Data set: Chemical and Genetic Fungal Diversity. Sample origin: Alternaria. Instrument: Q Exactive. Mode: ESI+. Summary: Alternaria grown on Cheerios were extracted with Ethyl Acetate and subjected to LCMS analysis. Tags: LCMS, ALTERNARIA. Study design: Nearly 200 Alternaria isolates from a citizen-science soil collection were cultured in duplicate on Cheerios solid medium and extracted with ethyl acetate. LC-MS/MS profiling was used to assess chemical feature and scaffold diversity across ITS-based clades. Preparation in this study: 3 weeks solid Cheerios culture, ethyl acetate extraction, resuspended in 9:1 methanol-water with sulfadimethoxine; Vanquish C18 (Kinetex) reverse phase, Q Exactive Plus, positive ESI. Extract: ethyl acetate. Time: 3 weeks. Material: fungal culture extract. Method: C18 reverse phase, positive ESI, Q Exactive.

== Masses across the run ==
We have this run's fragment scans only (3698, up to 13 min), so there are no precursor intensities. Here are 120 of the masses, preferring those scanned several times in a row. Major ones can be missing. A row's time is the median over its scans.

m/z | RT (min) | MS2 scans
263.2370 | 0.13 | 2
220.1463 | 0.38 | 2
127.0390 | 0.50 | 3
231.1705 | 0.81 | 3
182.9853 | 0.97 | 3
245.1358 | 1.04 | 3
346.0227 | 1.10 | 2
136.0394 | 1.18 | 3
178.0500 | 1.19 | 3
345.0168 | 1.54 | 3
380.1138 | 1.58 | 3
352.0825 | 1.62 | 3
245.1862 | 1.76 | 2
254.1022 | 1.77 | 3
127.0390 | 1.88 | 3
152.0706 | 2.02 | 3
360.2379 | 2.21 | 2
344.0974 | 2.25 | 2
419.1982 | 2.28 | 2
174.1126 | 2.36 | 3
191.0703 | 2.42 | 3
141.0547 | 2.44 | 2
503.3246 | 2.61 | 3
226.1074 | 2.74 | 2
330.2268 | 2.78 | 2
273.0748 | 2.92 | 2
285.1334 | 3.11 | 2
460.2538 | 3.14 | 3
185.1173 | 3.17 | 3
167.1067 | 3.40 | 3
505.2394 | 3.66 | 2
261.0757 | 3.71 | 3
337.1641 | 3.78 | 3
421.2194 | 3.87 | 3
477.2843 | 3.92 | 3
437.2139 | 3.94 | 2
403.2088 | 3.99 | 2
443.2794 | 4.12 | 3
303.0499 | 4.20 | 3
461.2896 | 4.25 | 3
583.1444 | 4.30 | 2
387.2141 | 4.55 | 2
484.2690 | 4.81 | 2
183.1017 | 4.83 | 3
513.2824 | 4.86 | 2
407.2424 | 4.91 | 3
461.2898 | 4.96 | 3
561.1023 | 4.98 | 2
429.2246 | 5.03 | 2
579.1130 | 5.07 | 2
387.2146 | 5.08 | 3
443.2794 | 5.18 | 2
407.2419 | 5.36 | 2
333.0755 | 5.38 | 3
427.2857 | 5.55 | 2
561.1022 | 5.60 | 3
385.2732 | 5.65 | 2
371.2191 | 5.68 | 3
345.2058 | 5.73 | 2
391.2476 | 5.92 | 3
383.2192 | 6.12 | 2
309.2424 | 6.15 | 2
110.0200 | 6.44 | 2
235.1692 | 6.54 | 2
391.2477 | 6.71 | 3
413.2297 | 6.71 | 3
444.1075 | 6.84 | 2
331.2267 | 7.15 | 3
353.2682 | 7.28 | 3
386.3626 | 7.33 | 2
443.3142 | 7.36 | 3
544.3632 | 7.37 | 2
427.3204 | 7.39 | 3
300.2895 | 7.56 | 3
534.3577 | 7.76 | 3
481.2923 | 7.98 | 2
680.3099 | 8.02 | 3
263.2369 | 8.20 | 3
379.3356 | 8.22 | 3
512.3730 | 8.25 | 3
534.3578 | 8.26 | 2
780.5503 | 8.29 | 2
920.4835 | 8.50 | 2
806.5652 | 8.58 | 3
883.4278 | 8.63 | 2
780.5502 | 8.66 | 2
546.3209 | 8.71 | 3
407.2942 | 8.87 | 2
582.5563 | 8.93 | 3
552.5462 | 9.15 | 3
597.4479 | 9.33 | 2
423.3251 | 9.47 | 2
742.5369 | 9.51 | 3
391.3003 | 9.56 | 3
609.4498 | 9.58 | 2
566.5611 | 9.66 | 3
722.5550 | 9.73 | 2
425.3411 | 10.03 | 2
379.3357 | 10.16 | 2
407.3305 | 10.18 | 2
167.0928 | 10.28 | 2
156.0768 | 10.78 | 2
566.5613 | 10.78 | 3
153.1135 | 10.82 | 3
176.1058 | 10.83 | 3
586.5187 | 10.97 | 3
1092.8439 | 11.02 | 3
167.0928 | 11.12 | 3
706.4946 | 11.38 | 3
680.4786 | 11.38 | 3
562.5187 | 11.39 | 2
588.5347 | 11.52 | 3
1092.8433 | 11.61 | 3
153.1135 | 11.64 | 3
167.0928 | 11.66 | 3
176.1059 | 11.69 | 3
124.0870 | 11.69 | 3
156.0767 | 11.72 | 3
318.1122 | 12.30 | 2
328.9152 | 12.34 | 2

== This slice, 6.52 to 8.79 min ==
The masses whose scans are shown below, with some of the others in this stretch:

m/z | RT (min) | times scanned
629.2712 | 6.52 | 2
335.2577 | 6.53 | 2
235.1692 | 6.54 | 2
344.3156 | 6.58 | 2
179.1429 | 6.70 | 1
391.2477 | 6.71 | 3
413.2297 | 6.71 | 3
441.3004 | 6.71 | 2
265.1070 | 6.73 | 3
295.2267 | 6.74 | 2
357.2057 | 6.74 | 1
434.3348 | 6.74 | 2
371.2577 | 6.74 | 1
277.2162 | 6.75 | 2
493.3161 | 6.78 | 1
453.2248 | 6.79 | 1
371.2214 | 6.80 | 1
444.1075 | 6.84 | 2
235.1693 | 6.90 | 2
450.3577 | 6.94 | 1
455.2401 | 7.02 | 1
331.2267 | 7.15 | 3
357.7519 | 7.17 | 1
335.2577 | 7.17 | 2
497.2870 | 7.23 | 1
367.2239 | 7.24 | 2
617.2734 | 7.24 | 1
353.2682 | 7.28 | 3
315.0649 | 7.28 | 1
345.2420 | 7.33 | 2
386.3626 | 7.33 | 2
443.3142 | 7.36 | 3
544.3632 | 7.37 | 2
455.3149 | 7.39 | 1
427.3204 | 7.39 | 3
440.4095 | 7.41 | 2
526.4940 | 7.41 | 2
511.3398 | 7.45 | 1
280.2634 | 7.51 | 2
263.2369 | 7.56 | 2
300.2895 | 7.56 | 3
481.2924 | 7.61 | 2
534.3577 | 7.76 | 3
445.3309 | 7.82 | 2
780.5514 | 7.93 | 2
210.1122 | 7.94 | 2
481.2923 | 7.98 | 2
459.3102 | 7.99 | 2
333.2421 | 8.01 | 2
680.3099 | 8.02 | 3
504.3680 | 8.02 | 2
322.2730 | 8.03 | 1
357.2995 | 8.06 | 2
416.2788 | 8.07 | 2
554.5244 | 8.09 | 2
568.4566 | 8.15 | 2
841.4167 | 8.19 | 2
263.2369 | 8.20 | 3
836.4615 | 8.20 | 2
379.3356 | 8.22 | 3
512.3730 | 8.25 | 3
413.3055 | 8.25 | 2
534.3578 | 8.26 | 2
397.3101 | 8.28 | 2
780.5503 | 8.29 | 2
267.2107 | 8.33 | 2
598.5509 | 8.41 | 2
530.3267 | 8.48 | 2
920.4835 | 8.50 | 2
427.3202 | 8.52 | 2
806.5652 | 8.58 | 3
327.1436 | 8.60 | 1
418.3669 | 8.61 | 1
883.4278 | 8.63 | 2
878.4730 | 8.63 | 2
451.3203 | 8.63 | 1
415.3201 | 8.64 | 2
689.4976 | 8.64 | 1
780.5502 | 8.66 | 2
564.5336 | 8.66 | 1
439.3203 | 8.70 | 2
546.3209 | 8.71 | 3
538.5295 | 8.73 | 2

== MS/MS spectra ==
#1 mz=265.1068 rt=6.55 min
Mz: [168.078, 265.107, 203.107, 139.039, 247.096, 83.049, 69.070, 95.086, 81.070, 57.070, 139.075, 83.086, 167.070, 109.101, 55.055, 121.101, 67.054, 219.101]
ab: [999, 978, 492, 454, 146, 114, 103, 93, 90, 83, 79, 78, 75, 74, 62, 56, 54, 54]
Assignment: Ion formula C14H17O5+; adduct and structure open. (p = 1.00).
Peak assignments: 55.055 = C4H7+ | 57.070 = C4H9+ | 67.054 = C5H7+ | 69.070 = C5H9+ | 81.070 = C6H9+ | 83.049 = C5H7O+ | 83.086 = C6H11+ | 95.086 = C7H11+ | 109.101 = C8H13+ | 139.039 = C7H7O3+ | 139.075 = C8H11O2+ | 167.070 = C9H11O3+ (loss of C5H6O2) | 168.078 = C9H12O3+• | 203.107 = C13H15O2+ (loss of CH2O3) | 219.101 = C13H15O3+ (loss of CH2O2) | 247.096 = C14H15O4+ (loss of H2O) | 265.107 = C14H17O5+ precursor

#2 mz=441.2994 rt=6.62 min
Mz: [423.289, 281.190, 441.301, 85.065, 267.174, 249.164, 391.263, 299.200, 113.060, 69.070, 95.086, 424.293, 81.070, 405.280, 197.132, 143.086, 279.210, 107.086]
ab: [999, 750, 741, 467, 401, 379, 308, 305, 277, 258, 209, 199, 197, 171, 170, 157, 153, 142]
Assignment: Ion formula C28H41O4+; adduct and structure open. (p = 0.94).
Peak assignments: 69.070 = C5H9+ | 81.070 = C6H9+ | 85.065 = C5H9O+ | 95.086 = C7H11+ | 107.086 = C8H11+ | 113.060 = C6H9O2+ | 143.086 = C11H11+ | 197.132 = C15H17+ | 249.164 = C19H21+ | 267.174 = C19H23O+ | 279.210 = C21H27+ | 281.190 = C20H25O+ | 299.200 = C20H27O2+ | 391.263 = C27H35O2+ | 405.280 = C28H37O2+ (loss of 2 H2O) | 423.289 = C28H39O3+ (loss of H2O) | 441.301 = C28H41O4+ precursor

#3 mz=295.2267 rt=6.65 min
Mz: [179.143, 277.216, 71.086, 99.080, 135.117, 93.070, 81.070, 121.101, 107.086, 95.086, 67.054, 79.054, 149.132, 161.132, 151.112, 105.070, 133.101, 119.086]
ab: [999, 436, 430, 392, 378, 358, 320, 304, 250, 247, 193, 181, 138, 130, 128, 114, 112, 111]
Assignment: [M+H]+ of FA 18:3;O, C18H30O3; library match, given at the level the spectrum supports.
Peak assignments: 67.054 = C5H7+ | 71.086 = C5H11+ | 79.054 = C6H7+ | 81.070 = C6H9+ | 93.070 = C7H9+ | 95.086 = C7H11+ | 99.080 = C6H11O+ | 105.070 = C8H9+ | 107.086 = C8H11+ | 119.086 = C9H11+ | 133.101 = C10H13+ | 135.117 = C10H15+ | 149.132 = C11H17+ | 151.112 = C10H15O+ | 161.132 = C12H17+ | 179.143 = C12H19O+ | 277.216 = C18H29O2+ (loss of H2O)

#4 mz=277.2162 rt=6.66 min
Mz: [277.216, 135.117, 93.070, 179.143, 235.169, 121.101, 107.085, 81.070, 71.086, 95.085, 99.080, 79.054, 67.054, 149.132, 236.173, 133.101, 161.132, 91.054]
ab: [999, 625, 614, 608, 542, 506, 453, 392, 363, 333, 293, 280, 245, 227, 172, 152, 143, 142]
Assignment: Comes out with scan 3, and together they fit one molecule, C18H30O3, as [M+H]+ there and [M+H-H2O]+ here. The ion is then C18H29O2+.
Peak assignments: 67.054 = C5H7+ | 71.086 = C5H11+ | 79.054 = C6H7+ | 81.070 = C6H9+ | 91.054 = C7H7+ | 93.070 = C7H9+ | 95.085 = C7H11+ | 99.080 = C6H11O+ | 107.085 = C8H11+ | 133.101 = C10H13+ | 135.117 = C10H15+ | 149.132 = C11H17+ | 161.132 = C12H17+ | 179.143 = C12H19O+ (loss of C6H10O) | 235.169 = C15H23O2+ (loss of C3H6) | 277.216 = C18H29O2+ precursor

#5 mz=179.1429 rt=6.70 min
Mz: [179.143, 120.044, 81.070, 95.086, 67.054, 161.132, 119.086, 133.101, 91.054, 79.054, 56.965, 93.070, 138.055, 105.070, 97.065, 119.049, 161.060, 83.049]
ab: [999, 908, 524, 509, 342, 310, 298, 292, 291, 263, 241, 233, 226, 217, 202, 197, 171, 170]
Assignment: Ion formula C12H19O+; adduct and structure open. (p = 1.00).
Peak assignments: 67.054 = C5H7+ | 79.054 = C6H7+ | 81.070 = C6H9+ (loss of C6H10O) | 83.049 = C5H7O+ (loss of C7H12) | 91.054 = C7H7+ (loss of C5H12O) | 93.070 = C7H9+ (loss of C5H10O) | 95.086 = C7H11+ (loss of C5H8O) | 97.065 = C6H9O+ (loss of C6H10) | 105.070 = C8H9+ (loss of C4H10O) | 119.086 = C9H11+ (loss of C3H8O) | 133.101 = C10H13+ (loss of C2H6O) | 161.132 = C12H17+ (loss of H2O) | 179.143 = C12H19O+ precursor

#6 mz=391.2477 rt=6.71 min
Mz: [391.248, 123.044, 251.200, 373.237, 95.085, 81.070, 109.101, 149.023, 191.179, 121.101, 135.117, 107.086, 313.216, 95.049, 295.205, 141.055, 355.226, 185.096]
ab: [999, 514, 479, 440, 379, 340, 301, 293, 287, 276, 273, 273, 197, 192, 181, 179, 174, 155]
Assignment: Ion formula C23H35O5+; adduct and structure open. (p = 1.00).
Peak assignments: 81.070 = C6H9+ | 95.049 = C6H7O+ | 95.085 = C7H11+ | 107.086 = C8H11+ | 109.101 = C8H13+ | 123.044 = C7H7O2+ | 135.117 = C10H15+ | 141.055 = C7H9O3+ | 149.023 = C8H5O3+ | 185.096 = C13H13O+ | 191.179 = C14H23+ | 251.200 = C16H27O2+ | 295.205 = C21H27O+ | 313.216 = C21H29O2+ (loss of C2H6O3) | 355.226 = C23H31O3+ (loss of 2 H2O) | 373.237 = C23H33O4+ (loss of H2O) | 391.248 = C23H35O5+ precursor

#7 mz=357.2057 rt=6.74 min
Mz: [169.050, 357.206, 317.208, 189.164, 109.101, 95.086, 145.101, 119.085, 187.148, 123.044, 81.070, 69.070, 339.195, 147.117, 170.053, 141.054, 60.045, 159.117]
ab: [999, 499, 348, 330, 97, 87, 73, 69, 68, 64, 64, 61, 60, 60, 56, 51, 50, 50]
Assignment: Ion C22H29O4+, likely [M+H]+ of C22H28O4; structure open. (p = 0.71).
Peak assignments: 69.070 = C5H9+ | 81.070 = C6H9+ | 95.086 = C7H11+ | 109.101 = C8H13+ | 119.085 = C9H11+ | 123.044 = C7H7O2+ | 141.054 = C7H9O3+ | 145.101 = C11H13+ | 147.117 = C11H15+ | 159.117 = C12H15+ | 169.050 = C8H9O4+ | 187.148 = C14H19+ | 189.164 = C14H21+ | 339.195 = C22H27O3+ (loss of H2O) | 357.206 = C22H29O4+ precursor

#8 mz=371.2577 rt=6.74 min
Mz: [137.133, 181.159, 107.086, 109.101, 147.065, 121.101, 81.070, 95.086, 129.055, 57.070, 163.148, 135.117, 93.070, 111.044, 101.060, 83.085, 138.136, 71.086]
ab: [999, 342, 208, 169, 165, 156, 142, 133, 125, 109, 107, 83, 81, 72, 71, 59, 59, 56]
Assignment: Best ion formula, uncertain: C24H35O3+. (p = 0.65).
Peak assignments: 57.070 = C4H9+ | 71.086 = C5H11+ | 81.070 = C6H9+ | 83.085 = C6H11+ | 93.070 = C7H9+ | 95.086 = C7H11+ | 101.060 = C5H9O2+ | 107.086 = C8H11+ | 109.101 = C8H13+ | 111.044 = C6H7O2+ | 129.055 = C6H9O3+ | 135.117 = C10H15+ | 137.133 = C10H17+ | 163.148 = C12H19+ | 181.159 = C12H21O+

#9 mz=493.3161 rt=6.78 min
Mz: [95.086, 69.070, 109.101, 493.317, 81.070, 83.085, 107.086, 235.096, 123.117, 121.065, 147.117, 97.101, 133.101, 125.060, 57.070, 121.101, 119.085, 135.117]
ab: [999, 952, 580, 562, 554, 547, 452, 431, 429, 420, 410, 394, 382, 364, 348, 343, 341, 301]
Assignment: Ion formula C28H45O7+; adduct and structure open. (p = 0.97).
Peak assignments: 57.070 = C4H9+ | 69.070 = C5H9+ | 81.070 = C6H9+ | 83.085 = C6H11+ | 95.086 = C7H11+ | 97.101 = C7H13+ | 107.086 = C8H11+ | 109.101 = C8H13+ | 119.085 = C9H11+ | 121.065 = C8H9O+ | 123.117 = C9H15+ | 125.060 = C7H9O2+ | 133.101 = C10H13+ | 135.117 = C10H15+ | 147.117 = C11H15+ | 235.096 = C13H15O4+ | 493.317 = C28H45O7+ precursor

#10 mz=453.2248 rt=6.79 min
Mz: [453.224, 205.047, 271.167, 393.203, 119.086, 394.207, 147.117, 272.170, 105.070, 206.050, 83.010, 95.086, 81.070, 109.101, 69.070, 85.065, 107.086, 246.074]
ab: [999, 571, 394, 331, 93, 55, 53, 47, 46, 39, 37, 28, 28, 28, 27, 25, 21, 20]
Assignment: Best ion formula, uncertain: C25H34NaO6+. Another ion of the same compound would help confirm this. (p = 0.63).
Peak assignments: 69.070 = C5H9+ | 81.070 = C6H9+ | 83.010 = C2H4NaO2+ | 85.065 = C5H9O+ | 95.086 = C7H11+ | 105.070 = C8H9+ | 109.101 = C8H13+ | 119.086 = C9H11+ | 147.117 = C11H15+ | 205.047 = C9H10NaO4+ | 271.167 = C16H24NaO2+ | 393.203 = C23H30NaO4+ (loss of C2H4O2) | 453.224 = C25H34NaO6+ precursor

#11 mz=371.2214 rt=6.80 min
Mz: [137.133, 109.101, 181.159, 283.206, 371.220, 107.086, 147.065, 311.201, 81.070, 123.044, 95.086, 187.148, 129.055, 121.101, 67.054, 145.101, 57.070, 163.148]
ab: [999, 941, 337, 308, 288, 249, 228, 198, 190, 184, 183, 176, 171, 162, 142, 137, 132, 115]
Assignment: Ion formula C23H31O4+; adduct and structure open. (p = 0.93).
Peak assignments: 57.070 = C4H9+ | 67.054 = C5H7+ | 81.070 = C6H9+ | 95.086 = C7H11+ | 107.086 = C8H11+ | 109.101 = C8H13+ | 123.044 = C7H7O2+ | 129.055 = C6H9O3+ | 137.133 = C10H17+ | 145.101 = C11H13+ | 147.065 = C6H11O4+ | 163.148 = C12H19+ | 181.159 = C12H21O+ | 187.148 = C14H19+ | 283.206 = C20H27O+ (loss of C3H4O3) | 311.201 = C21H27O2+ (loss of C2H4O2) | 371.220 = C23H31O4+ precursor

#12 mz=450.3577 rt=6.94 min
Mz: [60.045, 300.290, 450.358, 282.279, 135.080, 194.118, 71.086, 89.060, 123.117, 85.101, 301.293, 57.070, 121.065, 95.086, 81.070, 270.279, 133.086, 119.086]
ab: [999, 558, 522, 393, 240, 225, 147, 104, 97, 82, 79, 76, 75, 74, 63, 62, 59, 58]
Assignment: The ion is best explained as C27H48NO4+.
Peak assignments: 57.070 = C4H9+ | 60.045 = C2H6NO+ | 71.086 = C5H11+ | 81.070 = C6H9+ | 85.101 = C6H13+ | 95.086 = C7H11+ | 119.086 = C9H11+ | 121.065 = C8H9O+ | 123.117 = C9H15+ | 135.080 = C9H11O+ | 194.118 = C11H16NO2+ | 270.279 = C17H36NO+ | 282.279 = C18H36NO+ | 300.290 = C18H38NO2+ | 450.358 = C27H48NO4+ precursor

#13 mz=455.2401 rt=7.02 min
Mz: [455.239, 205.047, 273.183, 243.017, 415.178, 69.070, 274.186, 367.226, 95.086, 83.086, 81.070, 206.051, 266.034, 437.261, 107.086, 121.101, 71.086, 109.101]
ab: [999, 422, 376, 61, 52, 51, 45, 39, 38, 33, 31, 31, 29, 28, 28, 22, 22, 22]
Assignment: Ion C25H36NaO6+, likely [M+Na]+ of C25H36O6; structure open. (p = 0.78).
Peak assignments: 69.070 = C5H9+ | 71.086 = C5H11+ | 81.070 = C6H9+ | 83.086 = C6H11+ | 95.086 = C7H11+ | 107.086 = C8H11+ | 109.101 = C8H13+ | 205.047 = C9H10NaO4+ | 273.183 = C16H26NaO2+ | 367.226 = C24H31O3+ | 455.239 = C25H36NaO6+ precursor

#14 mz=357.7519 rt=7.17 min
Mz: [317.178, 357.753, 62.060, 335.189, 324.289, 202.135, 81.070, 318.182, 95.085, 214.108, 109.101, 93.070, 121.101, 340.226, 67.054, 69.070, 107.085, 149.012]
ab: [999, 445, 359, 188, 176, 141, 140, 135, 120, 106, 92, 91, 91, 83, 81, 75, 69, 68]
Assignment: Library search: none. No formula scored well. By mass alone: 109.101 C8H13+, 107.085 C8H11+, 95.085 C7H11+, 93.070 C7H9+, 81.070 C6H9+, 69.070 C5H9+, 67.054 C5H7+, 62.060 C2H8NO+.

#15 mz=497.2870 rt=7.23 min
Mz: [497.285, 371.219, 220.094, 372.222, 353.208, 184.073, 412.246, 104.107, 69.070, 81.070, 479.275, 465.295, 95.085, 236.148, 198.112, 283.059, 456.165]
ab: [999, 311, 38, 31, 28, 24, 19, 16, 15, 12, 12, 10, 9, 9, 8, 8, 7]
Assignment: Ion C28H42NaO6+, likely [M+Na]+ of C28H42O6; structure open. (p = 0.93).
Peak assignments: 69.070 = C5H9+ | 353.208 = C21H30NaO3+ | 371.219 = C21H32NaO4+ | 497.285 = C28H42NaO6+ precursor

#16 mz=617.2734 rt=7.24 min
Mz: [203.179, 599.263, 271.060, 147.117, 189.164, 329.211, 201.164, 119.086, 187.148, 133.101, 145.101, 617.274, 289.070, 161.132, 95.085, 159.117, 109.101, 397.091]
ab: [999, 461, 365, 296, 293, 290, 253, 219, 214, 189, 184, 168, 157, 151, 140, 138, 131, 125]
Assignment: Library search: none. Candidate ion formulas, none certain: C36H41O9+, score 0.84. Under C36H41O9+: fragment formulas: 599.263 C36H39O8+, 397.091 C21H17O8+, 329.211 C21H29O3+, 289.070 C15H13O6+, 271.060 C15H11O5+, 203.179 C15H23+, 201.164 C15H21+, 189.164 C14H21+, 187.148 C14H19+, 161.132 C12H17+, 159.117 C12H15+, 147.117 C11H15+, 145.101 C11H13+, 133.101 C10H13+, 119.086 C9H11+, 109.101 C8H13+, 95.085 C7H11+. Losses from the precursor: H2O to 599.263.

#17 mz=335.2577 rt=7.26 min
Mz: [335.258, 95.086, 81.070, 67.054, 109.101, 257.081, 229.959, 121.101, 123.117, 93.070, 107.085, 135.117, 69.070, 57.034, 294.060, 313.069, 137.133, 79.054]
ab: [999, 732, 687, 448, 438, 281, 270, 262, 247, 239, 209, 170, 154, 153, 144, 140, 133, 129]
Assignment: Ion formula C21H35O3+; adduct and structure open. (p = 1.00).
Peak assignments: 57.034 = C3H5O+ | 67.054 = C5H7+ | 69.070 = C5H9+ | 79.054 = C6H7+ | 81.070 = C6H9+ | 93.070 = C7H9+ | 95.086 = C7H11+ | 107.085 = C8H11+ | 109.101 = C8H13+ | 123.117 = C9H15+ | 135.117 = C10H15+ | 137.133 = C10H17+ | 335.258 = C21H35O3+ precursor

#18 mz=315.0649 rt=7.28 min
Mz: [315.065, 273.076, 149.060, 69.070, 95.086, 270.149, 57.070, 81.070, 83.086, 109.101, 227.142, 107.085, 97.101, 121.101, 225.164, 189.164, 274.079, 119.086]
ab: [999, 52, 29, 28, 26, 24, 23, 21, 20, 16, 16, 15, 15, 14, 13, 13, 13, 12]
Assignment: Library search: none. No formula scored well. By mass alone: 119.086 C9H11+, 109.101 C8H13+, 107.085 C8H11+, 97.101 C7H13+, 95.086 C7H11+, 83.086 C6H11+, 81.070 C6H9+, 69.070 C5H9+, 57.070 C4H9+.

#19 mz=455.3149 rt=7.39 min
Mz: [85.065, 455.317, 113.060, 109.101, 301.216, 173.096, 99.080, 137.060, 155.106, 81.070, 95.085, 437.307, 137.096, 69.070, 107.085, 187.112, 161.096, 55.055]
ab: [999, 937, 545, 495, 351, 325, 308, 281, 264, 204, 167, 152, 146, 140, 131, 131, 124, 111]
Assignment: Best ion formula, uncertain: C29H43O4+. (p = 0.79).
Peak assignments: 55.055 = C4H7+ | 69.070 = C5H9+ | 81.070 = C6H9+ | 85.065 = C5H9O+ | 95.085 = C7H11+ | 99.080 = C6H11O+ | 107.085 = C8H11+ | 109.101 = C8H13+ | 113.060 = C6H9O2+ | 137.060 = C8H9O2+ | 137.096 = C9H13O+ | 155.106 = C9H15O2+ | 161.096 = C11H13O+ | 173.096 = C12H13O+ | 187.112 = C13H15O+ | 301.216 = C20H29O2+ | 455.317 = C29H43O4+ precursor

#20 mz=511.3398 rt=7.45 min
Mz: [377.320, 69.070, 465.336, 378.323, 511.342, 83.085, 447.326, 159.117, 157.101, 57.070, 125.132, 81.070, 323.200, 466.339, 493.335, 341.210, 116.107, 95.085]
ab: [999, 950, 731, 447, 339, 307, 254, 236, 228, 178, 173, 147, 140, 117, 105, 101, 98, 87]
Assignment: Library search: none. No formula scored well. By mass alone: 159.117 C12H15+, 157.101 C12H13+, 125.132 C9H17+, 116.107 C6H14NO+, 95.085 C7H11+, 83.085 C6H11+, 81.070 C6H9+, 69.070 C5H9+, 57.070 C4H9+.

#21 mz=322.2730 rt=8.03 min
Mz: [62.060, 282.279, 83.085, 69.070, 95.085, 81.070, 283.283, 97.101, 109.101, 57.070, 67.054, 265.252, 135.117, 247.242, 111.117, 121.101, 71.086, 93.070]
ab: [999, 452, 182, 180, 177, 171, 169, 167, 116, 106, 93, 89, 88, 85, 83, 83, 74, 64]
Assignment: [M+H]+ of NAE 18:3, C20H35NO2 (rule-based lipid annotation).
Peak assignments: 57.070 = C4H9+ | 62.060 = C2H8NO+ | 67.054 = C5H7+ | 69.070 = C5H9+ | 71.086 = C5H11+ | 81.070 = C6H9+ | 83.085 = C6H11+ | 93.070 = C7H9+ | 95.085 = C7H11+ | 97.101 = C7H13+ | 109.101 = C8H13+ | 111.117 = C8H15+ | 135.117 = C10H15+ | 247.242 = C18H31+ (loss of C2H5NO2) | 265.252 = C18H33O+ (loss of C2H3NO)

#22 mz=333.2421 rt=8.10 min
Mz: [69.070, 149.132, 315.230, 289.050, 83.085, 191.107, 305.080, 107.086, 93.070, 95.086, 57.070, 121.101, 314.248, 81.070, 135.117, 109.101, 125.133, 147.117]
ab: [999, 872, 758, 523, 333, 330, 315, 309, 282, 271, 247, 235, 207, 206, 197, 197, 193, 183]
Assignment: Ion C21H33O3+, likely [M+H]+ of C21H32O3; structure open. (p = 0.81). Likely class: Prenol lipids.
Peak assignments: 57.070 = C4H9+ | 69.070 = C5H9+ | 81.070 = C6H9+ | 83.085 = C6H11+ | 93.070 = C7H9+ | 95.086 = C7H11+ | 107.086 = C8H11+ | 109.101 = C8H13+ | 125.133 = C9H17+ | 135.117 = C10H15+ | 147.117 = C11H15+ | 149.132 = C11H17+ | 191.107 = C12H15O2+
Chance of each structure for C21H32O3 [M+H]+: Demethylincisterol A3, CC(C)C(C)C=CC(C)C1CCC2C3=CC(=O)OC3(O)CCC21C, p=33% | Camphosterol A, CC(C=CC(C)C1CCC2C3=CC(=O)OC3CCC21C)C(C)CO, p=12% | Fusariumin C, CCC(C)C(C)C=CC(C)C1CCC2=C(C(=O)O)C(=O)CCC21C, p=5% | Fusosteride A, CC(C)C(C)C=CC(C)C1CCC2=C(CC(=O)O)C(=O)CCC21C, p=5% | not listed, p=45%

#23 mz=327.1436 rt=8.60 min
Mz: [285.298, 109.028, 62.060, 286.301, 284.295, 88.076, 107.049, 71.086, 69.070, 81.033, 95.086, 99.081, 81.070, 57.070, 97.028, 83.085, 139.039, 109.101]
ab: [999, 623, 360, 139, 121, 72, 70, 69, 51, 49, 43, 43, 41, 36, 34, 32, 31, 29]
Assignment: Ion formula C16H23O7+; adduct and structure open. This scan alone may not settle the call. Some main peaks are unassigned, so the spectrum may be mixed.

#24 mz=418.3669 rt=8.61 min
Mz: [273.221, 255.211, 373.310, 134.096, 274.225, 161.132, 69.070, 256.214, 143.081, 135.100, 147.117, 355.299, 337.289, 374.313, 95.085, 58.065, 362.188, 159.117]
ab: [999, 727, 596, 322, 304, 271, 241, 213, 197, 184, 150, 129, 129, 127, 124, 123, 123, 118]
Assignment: Best ion formula, uncertain: C27H48NO2+. (p = 0.73).
Peak assignments: 69.070 = C5H9+ | 95.085 = C7H11+ | 147.117 = C11H15+ | 159.117 = C12H15+ | 161.132 = C12H17+ | 273.221 = C19H29O+ | 337.289 = C25H37+ | 355.299 = C25H39O+ | 373.310 = C25H41O2+ (loss of C2H7N)

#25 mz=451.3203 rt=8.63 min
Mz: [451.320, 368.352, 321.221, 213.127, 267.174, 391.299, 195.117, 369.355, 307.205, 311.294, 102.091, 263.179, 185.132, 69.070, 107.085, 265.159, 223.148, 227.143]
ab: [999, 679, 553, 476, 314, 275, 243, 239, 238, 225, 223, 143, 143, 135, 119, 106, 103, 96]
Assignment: Best ion formula, uncertain: C30H43O3+. (p = 0.73).
Peak assignments: 69.070 = C5H9+ | 107.085 = C8H11+ | 185.132 = C14H17+ | 195.117 = C15H15+ | 213.127 = C15H17O+ | 223.148 = C17H19+ | 227.143 = C16H19O+ | 263.179 = C20H23+ | 265.159 = C19H21O+ | 267.174 = C19H23O+ | 307.205 = C22H27O+ | 321.221 = C23H29O+ | 391.299 = C28H39O+ (loss of C2H4O2) | 451.320 = C30H43O3+ precursor

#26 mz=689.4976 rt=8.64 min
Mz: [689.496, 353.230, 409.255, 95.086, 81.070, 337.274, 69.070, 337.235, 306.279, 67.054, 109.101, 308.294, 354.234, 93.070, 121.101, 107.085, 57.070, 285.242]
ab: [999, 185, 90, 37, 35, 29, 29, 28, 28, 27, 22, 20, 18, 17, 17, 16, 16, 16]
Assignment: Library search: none. No formula scored well. By mass alone: 109.101 C8H13+, 107.085 C8H11+, 95.086 C7H11+, 93.070 C7H9+, 81.070 C6H9+, 69.070 C5H9+, 67.054 C5H7+, 57.070 C4H9+.

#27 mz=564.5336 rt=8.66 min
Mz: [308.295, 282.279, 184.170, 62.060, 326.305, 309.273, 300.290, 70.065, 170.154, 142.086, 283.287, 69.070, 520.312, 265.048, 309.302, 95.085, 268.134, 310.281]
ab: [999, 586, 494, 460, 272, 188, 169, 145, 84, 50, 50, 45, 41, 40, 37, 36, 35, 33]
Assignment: Ion C36H70NO3+, likely [M+H]+ of C36H69NO3; structure open. (p = 0.87).
Peak assignments: 62.060 = C2H8NO+ | 69.070 = C5H9+ | 70.065 = C4H8N+ | 142.086 = C7H12NO2+ | 170.154 = C10H20NO+ | 184.170 = C11H22NO+ | 282.279 = C18H36NO+ | 300.290 = C18H38NO2+ | 308.295 = C20H38NO+ | 326.305 = C20H40NO2+
Chance of each structure for C36H69NO3 [M+H]+: N-hexadecanoyl-N-(2-hydroxyethyl)octadec-9-enamide, CCCCCCCCC=CCCCCCCCC(=O)N(CCO)C(=O)CCCCCCCCCCCCCCC, p=19% | CCCCCCCCC=CCCCCCCCC(=O)NCCOC(=O)CCCCCCCCCCCCCCC (in silico), p=10% | CCCCCCCCC=CCCCCCCCC(=O)OCCNC(=O)CCCCCCCCCCCCCCC (in silico), p=7% | not listed, p=64%

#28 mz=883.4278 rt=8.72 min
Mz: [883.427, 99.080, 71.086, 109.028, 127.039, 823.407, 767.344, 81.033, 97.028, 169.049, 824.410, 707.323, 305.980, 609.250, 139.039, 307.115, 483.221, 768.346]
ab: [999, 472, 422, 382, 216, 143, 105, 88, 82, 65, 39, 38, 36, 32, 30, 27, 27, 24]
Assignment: Ion C42H68NaO18+, likely [M+Na]+ of C42H68O18; structure open. (p = 0.79).
Peak assignments: 71.086 = C5H11+ | 81.033 = C5H5O+ | 97.028 = C5H5O2+ | 99.080 = C6H11O+ | 109.028 = C6H5O2+ | 127.039 = C6H7O3+ | 139.039 = C7H7O3+ | 169.049 = C8H9O4+ | 307.115 = C14H20NaO6+ | 483.221 = C22H36NaO10+ | 609.250 = C28H42NaO13+ | 707.323 = C34H52NaO14+ | 767.344 = C36H56NaO16+ | 823.407 = C40H64NaO16+ (loss of C2H4O2) | 883.427 = C42H68NaO18+ precursor

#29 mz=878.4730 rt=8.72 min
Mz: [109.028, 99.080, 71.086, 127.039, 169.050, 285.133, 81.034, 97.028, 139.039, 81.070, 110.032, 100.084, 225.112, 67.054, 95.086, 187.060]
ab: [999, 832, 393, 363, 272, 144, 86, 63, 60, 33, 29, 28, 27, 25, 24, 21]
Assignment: Appears at about the same time as scan 28, and the two masses fit one molecule, C42H68O18, as [M+Na]+ there and [M+NH4]+ here. That would make the ion C42H72NO18+.
Peak assignments: 71.086 = C5H11+ | 81.034 = C5H5O+ | 97.028 = C5H5O2+ | 99.080 = C6H11O+ | 109.028 = C6H5O2+ | 127.039 = C6H7O3+ | 139.039 = C7H7O3+ | 169.050 = C8H9O4+ | 285.133 = C14H21O6+

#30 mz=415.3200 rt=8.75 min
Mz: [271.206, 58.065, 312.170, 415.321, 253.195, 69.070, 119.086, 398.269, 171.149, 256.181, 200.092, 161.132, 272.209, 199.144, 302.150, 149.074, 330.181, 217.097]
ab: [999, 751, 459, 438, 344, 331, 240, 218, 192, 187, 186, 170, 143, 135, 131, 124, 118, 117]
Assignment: Ion C27H43O3+, likely [M+H]+ of C27H42O3; structure open.

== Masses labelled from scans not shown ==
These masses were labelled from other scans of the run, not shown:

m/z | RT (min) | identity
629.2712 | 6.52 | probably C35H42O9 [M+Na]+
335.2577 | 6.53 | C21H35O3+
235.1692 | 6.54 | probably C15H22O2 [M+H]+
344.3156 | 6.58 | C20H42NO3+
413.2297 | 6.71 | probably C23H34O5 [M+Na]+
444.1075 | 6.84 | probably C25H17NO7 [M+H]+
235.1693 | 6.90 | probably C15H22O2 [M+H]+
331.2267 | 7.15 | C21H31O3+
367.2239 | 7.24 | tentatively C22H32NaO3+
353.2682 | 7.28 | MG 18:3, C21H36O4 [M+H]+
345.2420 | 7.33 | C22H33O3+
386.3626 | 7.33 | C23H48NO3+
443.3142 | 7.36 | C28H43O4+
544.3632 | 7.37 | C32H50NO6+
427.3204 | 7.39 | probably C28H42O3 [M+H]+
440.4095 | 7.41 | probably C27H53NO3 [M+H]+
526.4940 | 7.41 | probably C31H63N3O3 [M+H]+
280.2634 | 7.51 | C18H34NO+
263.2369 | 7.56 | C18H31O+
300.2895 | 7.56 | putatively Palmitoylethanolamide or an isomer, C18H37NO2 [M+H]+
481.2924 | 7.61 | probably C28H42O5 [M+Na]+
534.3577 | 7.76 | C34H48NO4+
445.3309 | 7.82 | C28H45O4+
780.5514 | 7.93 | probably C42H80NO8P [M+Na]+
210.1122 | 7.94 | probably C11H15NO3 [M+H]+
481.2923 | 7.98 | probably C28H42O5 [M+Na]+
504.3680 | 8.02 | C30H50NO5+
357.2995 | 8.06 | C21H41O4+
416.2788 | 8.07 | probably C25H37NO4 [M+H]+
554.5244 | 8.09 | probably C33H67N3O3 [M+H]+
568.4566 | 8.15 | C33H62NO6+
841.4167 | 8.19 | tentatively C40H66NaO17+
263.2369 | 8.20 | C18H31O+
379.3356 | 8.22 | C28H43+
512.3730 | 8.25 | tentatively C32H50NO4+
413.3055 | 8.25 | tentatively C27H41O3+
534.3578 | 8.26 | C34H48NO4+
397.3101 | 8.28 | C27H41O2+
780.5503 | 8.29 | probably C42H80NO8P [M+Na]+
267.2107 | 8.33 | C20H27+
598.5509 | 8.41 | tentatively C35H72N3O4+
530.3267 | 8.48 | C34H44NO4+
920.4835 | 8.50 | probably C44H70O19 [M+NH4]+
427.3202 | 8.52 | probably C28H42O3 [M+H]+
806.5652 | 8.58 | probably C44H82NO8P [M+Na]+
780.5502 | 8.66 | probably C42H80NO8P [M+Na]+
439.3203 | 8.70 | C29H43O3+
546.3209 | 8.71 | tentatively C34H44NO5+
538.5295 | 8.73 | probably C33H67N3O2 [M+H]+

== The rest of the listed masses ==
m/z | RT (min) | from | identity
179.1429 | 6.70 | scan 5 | C12H19O+
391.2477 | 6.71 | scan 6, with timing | probably [M+H]+ of the molecule that gives 413.2297 (C23H34O5)
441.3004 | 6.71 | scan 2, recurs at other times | C28H41O4+ (perhaps background, or a peak's tail)
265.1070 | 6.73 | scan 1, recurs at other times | C14H17O5+ (perhaps background, or a peak's tail)
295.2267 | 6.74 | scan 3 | putatively FA 18:3;O, C18H30O3 [M+H]+
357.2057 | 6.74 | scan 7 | probably C22H28O4 [M+H]+
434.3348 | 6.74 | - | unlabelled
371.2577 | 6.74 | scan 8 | tentatively C24H35O3+
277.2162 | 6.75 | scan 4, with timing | probably [M+H-H2O]+ of the molecule that gives 295.2267 (putatively FA 18:3;O)
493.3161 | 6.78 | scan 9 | C28H45O7+
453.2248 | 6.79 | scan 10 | tentatively C25H34NaO6+
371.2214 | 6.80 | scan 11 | C23H31O4+
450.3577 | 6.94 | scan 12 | C27H48NO4+
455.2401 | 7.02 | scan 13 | probably C25H36O6 [M+Na]+
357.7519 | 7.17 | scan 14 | unlabelled
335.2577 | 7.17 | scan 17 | C21H35O3+
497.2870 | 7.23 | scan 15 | probably C28H42O6 [M+Na]+
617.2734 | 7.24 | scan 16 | unlabelled
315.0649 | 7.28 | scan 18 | unlabelled
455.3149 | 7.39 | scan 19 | tentatively C29H43O4+
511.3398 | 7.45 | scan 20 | unlabelled
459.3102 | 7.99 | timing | probably [M+H]+ of the molecule that gives 481.2923 (C28H42O5)
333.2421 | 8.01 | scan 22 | probably C21H32O3 [M+H]+
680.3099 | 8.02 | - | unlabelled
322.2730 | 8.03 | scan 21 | NAE 18:3, C20H35NO2 [M+H]+
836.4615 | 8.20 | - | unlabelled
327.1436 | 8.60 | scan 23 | probably C16H23O7+ (the spectrum may be mixed)
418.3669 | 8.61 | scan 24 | tentatively C27H48NO2+
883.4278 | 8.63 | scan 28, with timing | probably [M+Na]+ of the molecule that gives 878.4730 (C42H68O18)
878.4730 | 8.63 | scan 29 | probably C42H68O18 [M+NH4]+
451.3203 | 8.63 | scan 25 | tentatively C30H43O3+
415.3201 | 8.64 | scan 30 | probably C27H42O3 [M+H]+
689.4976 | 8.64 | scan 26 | unlabelled
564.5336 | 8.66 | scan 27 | probably C36H69NO3 [M+H]+

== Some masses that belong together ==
- At 6.71 min, 2 masses probably come from one molecule, C23H34O5: 413.2297 [M+Na]+ and 391.2477 [M+H]+.
- At 6.74 min, 2 masses probably come from one molecule, putatively FA 18:3;O (C18H30O3): 295.2267 [M+H]+ and 277.2162 [M+H-H2O]+.
- At 7.98 min, 2 masses probably come from one molecule, C28H42O5: 481.2923 [M+Na]+ and 459.3102 [M+H]+.
- At 8.63 min, 2 masses probably come from one molecule, C42H68O18: 878.4730 [M+NH4]+ and 883.4278 [M+Na]+.